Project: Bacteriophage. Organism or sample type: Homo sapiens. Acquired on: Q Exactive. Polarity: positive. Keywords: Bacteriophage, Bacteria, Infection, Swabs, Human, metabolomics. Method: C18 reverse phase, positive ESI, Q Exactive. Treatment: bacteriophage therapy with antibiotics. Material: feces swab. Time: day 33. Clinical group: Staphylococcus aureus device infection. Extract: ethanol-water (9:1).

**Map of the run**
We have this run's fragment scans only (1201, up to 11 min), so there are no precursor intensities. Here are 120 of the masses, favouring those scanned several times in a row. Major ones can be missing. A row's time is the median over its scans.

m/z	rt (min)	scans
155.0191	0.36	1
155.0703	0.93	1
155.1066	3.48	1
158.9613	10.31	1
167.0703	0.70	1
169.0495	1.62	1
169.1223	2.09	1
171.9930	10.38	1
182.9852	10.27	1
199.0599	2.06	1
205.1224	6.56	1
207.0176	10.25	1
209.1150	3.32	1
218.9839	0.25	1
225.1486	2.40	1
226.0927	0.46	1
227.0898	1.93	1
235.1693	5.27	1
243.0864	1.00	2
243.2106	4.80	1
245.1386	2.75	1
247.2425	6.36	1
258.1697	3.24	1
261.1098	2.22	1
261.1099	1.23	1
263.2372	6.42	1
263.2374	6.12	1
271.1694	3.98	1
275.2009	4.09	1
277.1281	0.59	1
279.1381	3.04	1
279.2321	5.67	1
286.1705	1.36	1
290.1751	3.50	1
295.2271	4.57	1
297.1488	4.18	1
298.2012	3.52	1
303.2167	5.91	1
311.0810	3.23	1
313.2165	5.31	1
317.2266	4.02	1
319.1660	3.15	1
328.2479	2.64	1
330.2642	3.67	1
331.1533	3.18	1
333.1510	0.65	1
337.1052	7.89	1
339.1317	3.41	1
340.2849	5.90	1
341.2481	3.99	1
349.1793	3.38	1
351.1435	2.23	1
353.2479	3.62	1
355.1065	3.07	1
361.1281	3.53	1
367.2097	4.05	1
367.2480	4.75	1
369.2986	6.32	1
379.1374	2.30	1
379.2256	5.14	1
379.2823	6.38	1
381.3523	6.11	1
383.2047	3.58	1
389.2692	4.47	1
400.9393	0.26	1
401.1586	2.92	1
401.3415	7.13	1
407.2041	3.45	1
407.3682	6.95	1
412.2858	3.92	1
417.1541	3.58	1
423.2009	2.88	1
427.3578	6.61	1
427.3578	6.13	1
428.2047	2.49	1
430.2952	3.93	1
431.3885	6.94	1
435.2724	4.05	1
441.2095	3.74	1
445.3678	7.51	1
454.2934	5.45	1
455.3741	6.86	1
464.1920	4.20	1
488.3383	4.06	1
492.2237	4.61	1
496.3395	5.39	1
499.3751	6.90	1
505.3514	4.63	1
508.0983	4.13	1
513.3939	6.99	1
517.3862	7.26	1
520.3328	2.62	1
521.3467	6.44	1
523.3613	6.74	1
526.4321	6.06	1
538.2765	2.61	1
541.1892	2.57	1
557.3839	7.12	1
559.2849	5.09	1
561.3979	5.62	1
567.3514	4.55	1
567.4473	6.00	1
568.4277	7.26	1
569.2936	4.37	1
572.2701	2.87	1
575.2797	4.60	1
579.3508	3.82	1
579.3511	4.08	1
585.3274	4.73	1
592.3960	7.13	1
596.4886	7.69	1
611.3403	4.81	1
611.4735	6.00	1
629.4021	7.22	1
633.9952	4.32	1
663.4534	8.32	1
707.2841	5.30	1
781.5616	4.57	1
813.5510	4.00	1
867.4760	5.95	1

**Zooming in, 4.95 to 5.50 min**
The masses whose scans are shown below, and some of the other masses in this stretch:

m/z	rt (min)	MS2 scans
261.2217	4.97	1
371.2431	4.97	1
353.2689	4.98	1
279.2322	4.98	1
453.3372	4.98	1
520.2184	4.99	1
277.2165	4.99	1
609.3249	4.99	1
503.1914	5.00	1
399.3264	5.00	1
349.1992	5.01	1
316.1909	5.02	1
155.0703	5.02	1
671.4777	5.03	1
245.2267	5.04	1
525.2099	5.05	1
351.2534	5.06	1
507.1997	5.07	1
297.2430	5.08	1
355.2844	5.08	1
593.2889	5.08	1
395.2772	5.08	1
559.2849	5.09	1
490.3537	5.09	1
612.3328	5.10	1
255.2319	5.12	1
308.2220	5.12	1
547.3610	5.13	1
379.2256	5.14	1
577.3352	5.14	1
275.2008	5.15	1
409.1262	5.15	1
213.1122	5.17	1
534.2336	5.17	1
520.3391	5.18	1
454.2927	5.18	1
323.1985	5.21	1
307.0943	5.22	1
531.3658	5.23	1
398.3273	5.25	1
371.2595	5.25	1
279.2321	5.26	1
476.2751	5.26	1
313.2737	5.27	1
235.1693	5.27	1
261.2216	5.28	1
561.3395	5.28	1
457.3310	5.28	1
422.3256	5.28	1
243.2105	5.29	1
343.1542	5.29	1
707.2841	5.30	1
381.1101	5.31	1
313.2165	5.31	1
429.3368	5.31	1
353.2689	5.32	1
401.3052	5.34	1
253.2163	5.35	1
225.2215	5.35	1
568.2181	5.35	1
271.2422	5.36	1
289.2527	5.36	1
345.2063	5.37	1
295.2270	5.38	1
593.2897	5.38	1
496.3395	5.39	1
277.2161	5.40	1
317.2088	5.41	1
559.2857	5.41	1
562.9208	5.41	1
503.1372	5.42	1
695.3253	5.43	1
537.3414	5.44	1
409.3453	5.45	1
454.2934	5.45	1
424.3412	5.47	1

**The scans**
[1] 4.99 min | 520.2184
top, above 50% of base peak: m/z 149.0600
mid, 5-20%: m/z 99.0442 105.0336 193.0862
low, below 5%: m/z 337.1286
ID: Assigned ions: 193.0862 C11H13O3+, 149.0600 C9H9O2+, 105.0336 C7H5O+, 99.0442 C5H7O2+. Likely formula C26H30O10 ([M+NH4]+, ion C26H34NO10+). Likely class: Benzene and substituted derivatives.
Structure candidates for C26H30O10 [M+NH4]+, most likely first:
0.23 O=C(CCC(=O)OCCOCCOC(=O)c1ccccc1)OCCOCCOC(=O)c1ccccc1 (in silico)
0.77 other

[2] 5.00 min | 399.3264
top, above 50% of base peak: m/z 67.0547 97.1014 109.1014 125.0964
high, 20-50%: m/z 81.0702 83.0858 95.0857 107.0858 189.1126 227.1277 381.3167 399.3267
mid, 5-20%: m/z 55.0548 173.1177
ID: Fragment formulas: 125.0964 C8H13O+, 109.1014 C8H13+. Composition C27H43O2+; not identified further. Likely class: Steroids and steroid derivatives.

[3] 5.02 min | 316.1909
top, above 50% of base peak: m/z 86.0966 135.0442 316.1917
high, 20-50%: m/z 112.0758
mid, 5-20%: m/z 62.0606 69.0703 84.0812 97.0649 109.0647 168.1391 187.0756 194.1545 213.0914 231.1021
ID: Fragment formulas: 135.0442 C8H7O2+, 112.0758 C6H10NO+, 86.0966 C5H12N+. Level 3: C19H25NO3 | [M+H]+ | piperettine or isomer | O=C(CCCCC=Cc1ccc2c(c1)OCO2)N1CCCCC1

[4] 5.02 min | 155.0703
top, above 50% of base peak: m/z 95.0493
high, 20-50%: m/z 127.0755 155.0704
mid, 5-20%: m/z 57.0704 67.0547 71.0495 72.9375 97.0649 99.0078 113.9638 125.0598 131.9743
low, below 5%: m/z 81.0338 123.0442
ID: Assigned ions: 127.0755 C7H11O2+, 123.0442 C7H7O2+, 95.0493 C6H7O+, 67.0547 C5H7+. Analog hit: 3,4-Dimethoxy-5-hydroxybenzaldehyde | COc1cc(C=O)cc(O)c1OC | [M+H]+ | delta -27.9949 | -CO. Formula C8H10O3, [M+H]+. Treat the relationship as a lead only.

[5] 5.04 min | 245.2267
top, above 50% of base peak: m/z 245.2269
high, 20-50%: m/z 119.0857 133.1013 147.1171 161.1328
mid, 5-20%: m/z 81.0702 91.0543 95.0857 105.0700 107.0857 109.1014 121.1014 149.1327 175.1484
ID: Assigned ions: 161.1328 C12H17+, 147.1171 C11H15+, 133.1013 C10H13+, 119.0857 C9H11+. Composition C18H29+; not identified further.

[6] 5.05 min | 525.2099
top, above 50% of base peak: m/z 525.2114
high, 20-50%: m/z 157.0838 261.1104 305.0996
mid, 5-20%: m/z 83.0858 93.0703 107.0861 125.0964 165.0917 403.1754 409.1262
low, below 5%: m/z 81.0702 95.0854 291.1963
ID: Peaks explained: 261.1104 C13H18NaO4+, 157.0838 C6H14NaO3+. Likely formula C27H34O9 ([M+Na]+, ion C27H34NaO9+).

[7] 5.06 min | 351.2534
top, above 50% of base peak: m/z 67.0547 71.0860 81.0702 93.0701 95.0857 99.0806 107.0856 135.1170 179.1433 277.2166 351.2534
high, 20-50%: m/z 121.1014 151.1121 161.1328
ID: Assigned product ions: 277.2166 C18H29O2+, 179.1433 C12H19O+, 71.0860 C5H11+. Composition C21H35O4+; not identified further.

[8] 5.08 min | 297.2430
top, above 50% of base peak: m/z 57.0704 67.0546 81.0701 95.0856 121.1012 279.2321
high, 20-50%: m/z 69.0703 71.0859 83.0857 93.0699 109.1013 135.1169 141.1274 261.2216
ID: Fragments: 279.2321 C18H31O2+, 95.0856 C7H11+, 81.0701 C6H9+. Composition C18H33O3+; not identified further.

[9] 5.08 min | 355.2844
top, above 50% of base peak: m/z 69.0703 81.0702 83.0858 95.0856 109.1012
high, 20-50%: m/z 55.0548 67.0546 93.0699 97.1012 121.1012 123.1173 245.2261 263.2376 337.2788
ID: Assigned ions: 263.2376 C18H31O+, 109.1012 C8H13+, 95.0856 C7H11+, 83.0858 C6H11+, 81.0702 C6H9+, 69.0703 C5H9+. Likely formula C21H38O4 ([M+H]+, ion C21H39O4+). Likely class: Fatty Acyls.

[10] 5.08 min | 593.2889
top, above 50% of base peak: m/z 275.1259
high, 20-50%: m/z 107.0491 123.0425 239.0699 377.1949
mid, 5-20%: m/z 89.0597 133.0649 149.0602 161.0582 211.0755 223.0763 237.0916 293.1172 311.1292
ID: By mass alone: 107.0491 C7H7O+, 89.0597 C4H9O2+.

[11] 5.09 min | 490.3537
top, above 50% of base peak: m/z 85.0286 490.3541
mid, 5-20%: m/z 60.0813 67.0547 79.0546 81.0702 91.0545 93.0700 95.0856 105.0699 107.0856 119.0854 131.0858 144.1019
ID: Fragment formulas: 144.1019 C7H14NO2+, 85.0286 C4H5O2+, 60.0813 C3H10N+. Composition C29H48NO5+; not identified further. Likely class: Fatty Acyls.

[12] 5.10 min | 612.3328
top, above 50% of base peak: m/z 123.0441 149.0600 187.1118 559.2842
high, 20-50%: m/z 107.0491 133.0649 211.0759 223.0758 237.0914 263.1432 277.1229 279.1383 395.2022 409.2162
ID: Assigned product ions: 559.2842 C38H39O4+, 187.1118 C13H15O+. Likely formula C38H42O6 ([M+NH4]+, ion C38H46NO6+).

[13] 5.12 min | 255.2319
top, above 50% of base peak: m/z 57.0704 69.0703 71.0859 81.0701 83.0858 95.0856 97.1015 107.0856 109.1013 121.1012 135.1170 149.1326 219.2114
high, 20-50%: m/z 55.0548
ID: Composition C16H31O2+; not identified further. Likely class: Fatty Acyls.

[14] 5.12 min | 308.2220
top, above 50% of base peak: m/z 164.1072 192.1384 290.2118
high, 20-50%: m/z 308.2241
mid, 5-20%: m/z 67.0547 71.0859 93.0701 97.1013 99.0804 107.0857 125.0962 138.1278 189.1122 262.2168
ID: Fragments: 290.2118 C18H28NO2+, 192.1384 C12H18NO+, 164.1072 C10H14NO+, 125.0962 C8H13O+, 99.0804 C6H11O+, 71.0859 C5H11+. Likely formula C18H29NO3 ([M+H]+, ion C18H30NO3+).

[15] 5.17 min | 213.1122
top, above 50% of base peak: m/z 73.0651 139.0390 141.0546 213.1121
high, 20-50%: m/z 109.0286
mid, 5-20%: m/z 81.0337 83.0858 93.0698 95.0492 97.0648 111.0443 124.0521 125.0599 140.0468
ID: Peaks explained: 141.0546 C7H9O3+, 139.0390 C7H7O3+, 73.0651 C4H9O+. Composition C11H17O4+; not identified further.

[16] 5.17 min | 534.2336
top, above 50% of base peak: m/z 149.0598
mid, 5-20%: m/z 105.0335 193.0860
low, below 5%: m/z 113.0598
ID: Fragment formulas: 193.0860 C11H13O3+, 149.0598 C9H9O2+, 113.0598 C6H9O2+, 105.0335 C7H5O+. Likely formula C27H32O10 ([M+NH4]+, ion C27H36NO10+).
Structure candidates for C27H32O10 [M+NH4]+, most likely first:
0.20 O=C(CCCC(=O)OCCOCCOC(=O)c1ccccc1)OCCOCCOC(=O)c1ccccc1 (in silico)
0.80 other

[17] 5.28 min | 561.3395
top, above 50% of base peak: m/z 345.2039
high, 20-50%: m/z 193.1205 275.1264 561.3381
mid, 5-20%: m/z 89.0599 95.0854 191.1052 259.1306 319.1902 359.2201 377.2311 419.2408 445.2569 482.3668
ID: Fragments: 419.2408 C22H36NaO6+, 359.2201 C20H32NaO4+, 345.2039 C19H30NaO4+, 275.1264 C14H20NaO4+, 259.1306 C14H20NaO3+, 193.1205 C10H18NaO2+. Likely formula C30H50O8 ([M+Na]+, ion C30H50NaO8+).

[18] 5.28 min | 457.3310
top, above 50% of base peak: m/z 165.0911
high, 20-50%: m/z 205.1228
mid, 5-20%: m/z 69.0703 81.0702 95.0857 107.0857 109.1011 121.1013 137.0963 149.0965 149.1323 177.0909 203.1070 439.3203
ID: Assigned ions: 205.1228 C13H17O2+, 165.0911 C10H13O2+, 95.0857 C7H11+. Composition C29H45O4+; not identified further. Likely class: Prenol lipids.

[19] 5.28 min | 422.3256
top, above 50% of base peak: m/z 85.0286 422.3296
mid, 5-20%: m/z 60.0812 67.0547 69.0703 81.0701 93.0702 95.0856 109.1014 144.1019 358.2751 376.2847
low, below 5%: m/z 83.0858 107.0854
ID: acylcarnitine; CAR 18:3; C25H43NO4; [M+H]+.

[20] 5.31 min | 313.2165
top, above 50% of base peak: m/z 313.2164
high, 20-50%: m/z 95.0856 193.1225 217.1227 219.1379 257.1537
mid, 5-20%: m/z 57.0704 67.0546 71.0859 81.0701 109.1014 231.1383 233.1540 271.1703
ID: Composition C21H29O2+; not identified further.

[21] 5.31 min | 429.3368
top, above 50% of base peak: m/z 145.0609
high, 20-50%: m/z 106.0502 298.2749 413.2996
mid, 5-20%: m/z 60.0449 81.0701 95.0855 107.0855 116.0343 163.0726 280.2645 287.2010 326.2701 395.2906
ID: Fragments: 287.2010 C19H27O2+, 107.0855 C8H11+, 95.0855 C7H11+, 81.0701 C6H9+. Tentative composition C28H45O3+. Much of the strong signal is not assigned to this ion.

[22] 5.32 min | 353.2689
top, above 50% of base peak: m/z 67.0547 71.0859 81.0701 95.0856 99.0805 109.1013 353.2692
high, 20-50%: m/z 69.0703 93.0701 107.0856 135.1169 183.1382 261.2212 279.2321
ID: Peaks explained: 81.0701 C6H9+, 71.0859 C5H11+. Composition C21H37O4+; not identified further.

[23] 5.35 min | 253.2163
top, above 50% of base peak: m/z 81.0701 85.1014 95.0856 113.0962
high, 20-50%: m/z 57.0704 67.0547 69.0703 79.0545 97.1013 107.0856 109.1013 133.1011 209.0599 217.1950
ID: Precursor loses 2 H2O to 217.1950. Fragment formulas: 113.0962 C7H13O+, 107.0856 C8H11+, 95.0856 C7H11+, 85.1014 C6H13+, 81.0701 C6H9+, 57.0704 C4H9+. [M+H-H2O]+ of C16H30O3; best candidate, uncertain: 10-keto palmitic acid, CCCCCCC(=O)CCCCCCCCC(=O)O. Likely class: Fatty Acyls.
Structure candidates for C16H30O3 [M+H-H2O]+, most likely first:
0.58 10-keto palmitic acid, CCCCCCC(=O)CCCCCCCCC(=O)O
0.42 other

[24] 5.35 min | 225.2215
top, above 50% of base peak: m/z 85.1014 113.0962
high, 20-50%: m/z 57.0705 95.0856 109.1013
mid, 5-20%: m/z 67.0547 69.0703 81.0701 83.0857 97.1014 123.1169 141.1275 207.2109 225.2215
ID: Fragments: 113.0962 C7H13O+, 85.1014 C6H13+. Composition C15H29O+; not identified further.

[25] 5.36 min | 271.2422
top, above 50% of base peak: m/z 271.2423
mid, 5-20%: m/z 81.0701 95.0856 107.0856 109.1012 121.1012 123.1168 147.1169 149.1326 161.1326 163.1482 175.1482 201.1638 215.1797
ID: Assigned product ions: 161.1326 C12H17+, 109.1012 C8H13+, 95.0856 C7H11+. Composition C20H31+; not identified further.

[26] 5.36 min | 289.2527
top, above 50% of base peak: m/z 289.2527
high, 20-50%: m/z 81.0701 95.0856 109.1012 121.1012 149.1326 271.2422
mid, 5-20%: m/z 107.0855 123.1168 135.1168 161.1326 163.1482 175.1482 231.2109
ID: Assigned ions: 271.2422 C20H31+, 149.1326 C11H17+, 109.1012 C8H13+, 95.0856 C7H11+. Composition C20H33O+; not identified further.

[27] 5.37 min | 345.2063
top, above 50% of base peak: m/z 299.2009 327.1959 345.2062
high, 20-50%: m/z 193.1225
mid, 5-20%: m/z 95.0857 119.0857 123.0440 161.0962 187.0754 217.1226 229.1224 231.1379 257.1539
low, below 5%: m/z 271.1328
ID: Fragments: 327.1959 C21H27O3+, 299.2009 C20H27O2+, 229.1224 C15H17O2+, 193.1225 C12H17O2+, 187.0754 C12H11O2+, 119.0857 C9H11+. [M+H]+ of C21H28O4. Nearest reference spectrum 11-Nor-9-carboxy-.DELTA.9-THC, CCCCCc1cc(O)c2c(c1)OC(C)(C)C1CCC(C(=O)O)=CC21; the fit is partial, so an isomer is as likely. Belongs to Organoheterocyclic compounds / Benzopyrans.

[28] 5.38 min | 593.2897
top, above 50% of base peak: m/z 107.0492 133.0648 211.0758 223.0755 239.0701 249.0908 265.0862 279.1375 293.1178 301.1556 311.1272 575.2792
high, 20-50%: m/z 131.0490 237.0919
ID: Precursor loses H2O to 575.2792. Fragment formulas: 311.1272 C19H19O4+, 239.0701 C15H11O3+, 211.0758 C14H11O2+. Tentative composition C38H41O6+.

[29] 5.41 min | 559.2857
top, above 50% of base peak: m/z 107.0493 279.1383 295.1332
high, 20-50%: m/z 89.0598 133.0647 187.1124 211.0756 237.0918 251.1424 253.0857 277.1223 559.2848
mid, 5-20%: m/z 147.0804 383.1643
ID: By mass alone: 107.0493 C7H7O+, 89.0598 C4H9O2+.

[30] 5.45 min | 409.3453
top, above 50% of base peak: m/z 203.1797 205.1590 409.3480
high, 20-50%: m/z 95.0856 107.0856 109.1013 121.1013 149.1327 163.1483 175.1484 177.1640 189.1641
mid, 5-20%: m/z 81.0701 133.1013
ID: Fragment formulas: 205.1590 C14H21O+, 203.1797 C15H23+, 177.1640 C13H21+, 149.1327 C11H17+, 107.0856 C8H11+, 95.0856 C7H11+. Level 3: related to the [M+H-H2O]+ ion of Katonic acid, CC1(C(=O)O)CCC2(C)CCC3(C)C(=CCC4C5(C)CCC(O)C(C)(C)C5CCC43C)C2C1, with -CH2O (-30.0106 Da). That gives C29H45O+. The formula is firmer than the structure.

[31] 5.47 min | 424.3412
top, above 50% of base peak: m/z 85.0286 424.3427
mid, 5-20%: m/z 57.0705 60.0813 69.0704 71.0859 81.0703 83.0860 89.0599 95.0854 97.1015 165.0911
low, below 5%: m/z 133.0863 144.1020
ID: Assigned ions: 165.0911 C10H13O2+, 85.0286 C4H5O2+, 69.0704 C5H9+, 60.0813 C3H10N+. Composition C25H46NO4+; not identified further. Likely class: Fatty Acyls.

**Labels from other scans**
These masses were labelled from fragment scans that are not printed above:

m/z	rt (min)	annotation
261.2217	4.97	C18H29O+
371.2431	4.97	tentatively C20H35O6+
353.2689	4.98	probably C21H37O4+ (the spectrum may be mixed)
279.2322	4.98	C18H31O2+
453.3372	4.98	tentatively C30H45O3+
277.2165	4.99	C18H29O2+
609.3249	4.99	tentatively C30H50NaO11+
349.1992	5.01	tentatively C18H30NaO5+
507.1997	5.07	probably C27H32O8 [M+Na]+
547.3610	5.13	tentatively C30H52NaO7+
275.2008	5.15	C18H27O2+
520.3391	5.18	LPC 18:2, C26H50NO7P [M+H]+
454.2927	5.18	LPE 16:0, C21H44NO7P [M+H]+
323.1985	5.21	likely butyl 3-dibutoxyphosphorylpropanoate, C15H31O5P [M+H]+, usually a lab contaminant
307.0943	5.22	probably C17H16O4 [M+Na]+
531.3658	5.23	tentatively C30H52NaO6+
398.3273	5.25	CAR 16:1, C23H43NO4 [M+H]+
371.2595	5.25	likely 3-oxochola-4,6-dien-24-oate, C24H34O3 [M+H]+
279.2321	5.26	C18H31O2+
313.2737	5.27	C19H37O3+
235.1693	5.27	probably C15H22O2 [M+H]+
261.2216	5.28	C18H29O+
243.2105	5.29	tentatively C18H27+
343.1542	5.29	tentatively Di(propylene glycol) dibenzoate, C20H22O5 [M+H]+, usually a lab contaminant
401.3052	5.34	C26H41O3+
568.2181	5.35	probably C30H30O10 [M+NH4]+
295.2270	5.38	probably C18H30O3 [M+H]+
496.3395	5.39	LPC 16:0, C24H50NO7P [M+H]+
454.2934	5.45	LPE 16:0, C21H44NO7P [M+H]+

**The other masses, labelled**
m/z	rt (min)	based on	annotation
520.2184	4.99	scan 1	probably C26H30O10 [M+NH4]+
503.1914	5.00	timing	probably [M+H]+ of the molecule that gives 520.2184 (C26H30O10)
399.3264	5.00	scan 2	C27H43O2+
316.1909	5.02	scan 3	tentatively piperettine or an isomer, C19H25NO3 [M+H]+
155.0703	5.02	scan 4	probably C8H10O3 [M+H]+
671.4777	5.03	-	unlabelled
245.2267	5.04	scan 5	C18H29+
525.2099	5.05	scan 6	probably C27H34O9 [M+Na]+
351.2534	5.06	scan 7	C21H35O4+
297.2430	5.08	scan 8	C18H33O3+
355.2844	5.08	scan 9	probably C21H38O4 [M+H]+
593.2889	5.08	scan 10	unlabelled
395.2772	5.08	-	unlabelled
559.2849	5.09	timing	probably [M+H-2H2O]+ of the molecule that gives 612.3328 (C38H42O6)
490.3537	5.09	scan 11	C29H48NO5+
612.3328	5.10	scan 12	probably C38H42O6 [M+NH4]+
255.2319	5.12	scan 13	C16H31O2+
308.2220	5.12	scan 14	probably C18H29NO3 [M+H]+
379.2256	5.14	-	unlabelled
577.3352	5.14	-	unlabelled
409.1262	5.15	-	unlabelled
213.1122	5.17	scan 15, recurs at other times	C11H17O4+ (perhaps background, or a peak's tail)
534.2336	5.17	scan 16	probably C27H32O10 [M+NH4]+
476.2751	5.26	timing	probably [M+Na]+ of the molecule that gives 454.2927 (LPE 16:0)
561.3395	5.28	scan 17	probably C30H50O8 [M+Na]+
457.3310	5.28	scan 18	C29H45O4+
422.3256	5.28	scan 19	CAR 18:3, C25H43NO4 [M+H]+
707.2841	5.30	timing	probably [2M+Na]+ of the molecule that gives 343.1542 (tentatively Di(propylene glycol) dibenzoate), usually a lab contaminant
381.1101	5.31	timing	probably [M+K]+ of the molecule that gives 343.1542 (tentatively Di(propylene glycol) dibenzoate), usually a lab contaminant
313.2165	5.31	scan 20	C21H29O2+
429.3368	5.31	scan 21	tentatively C28H45O3+ (the spectrum may be mixed)
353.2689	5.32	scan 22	C21H37O4+
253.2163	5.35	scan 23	tentatively 10-keto palmitic acid, C16H30O3 [M+H-H2O]+
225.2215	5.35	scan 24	C15H29O+
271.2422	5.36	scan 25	C20H31+
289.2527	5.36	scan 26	C20H33O+
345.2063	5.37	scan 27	tentatively 11-Nor-9-carboxy-.DELTA.9-THC or an isomer, C21H28O4 [M+H]+
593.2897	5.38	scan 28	tentatively C38H41O6+
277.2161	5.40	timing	probably [M+H-H2O]+ of the molecule that gives 295.2270 (C18H30O3)
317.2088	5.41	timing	probably [M+Na]+ of the molecule that gives 295.2270 (C18H30O3)
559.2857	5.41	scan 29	unlabelled
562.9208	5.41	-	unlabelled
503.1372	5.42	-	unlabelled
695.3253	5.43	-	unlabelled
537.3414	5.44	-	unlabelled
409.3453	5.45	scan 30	C29H45O+
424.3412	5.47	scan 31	C25H46NO4+

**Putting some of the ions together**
- At 4.99 min, 2 masses probably come from one molecule, C26H30O10: 520.2184 [M+NH4]+ and 503.1914 [M+H]+.
- At 5.10 min, 2 masses probably come from one molecule, C38H42O6: 612.3328 [M+NH4]+ and 559.2849 [M+H-2H2O]+.
- At 5.18 min, 2 masses probably come from one molecule, LPE 16:0 (C21H44NO7P): 454.2927 [M+H]+ and 476.2751 [M+Na]+.
- At 5.29 min, 3 masses probably come from one molecule, tentatively Di(propylene glycol) dibenzoate (C20H22O5), usually a lab contaminant: 343.1542 [M+H]+, 381.1101 [M+K]+ and 707.2841 [2M+Na]+.
- At 5.38 min, 3 masses probably come from one molecule, C18H30O3: 295.2270 [M+H]+, 317.2088 [M+Na]+ and 277.2161 [M+H-H2O]+.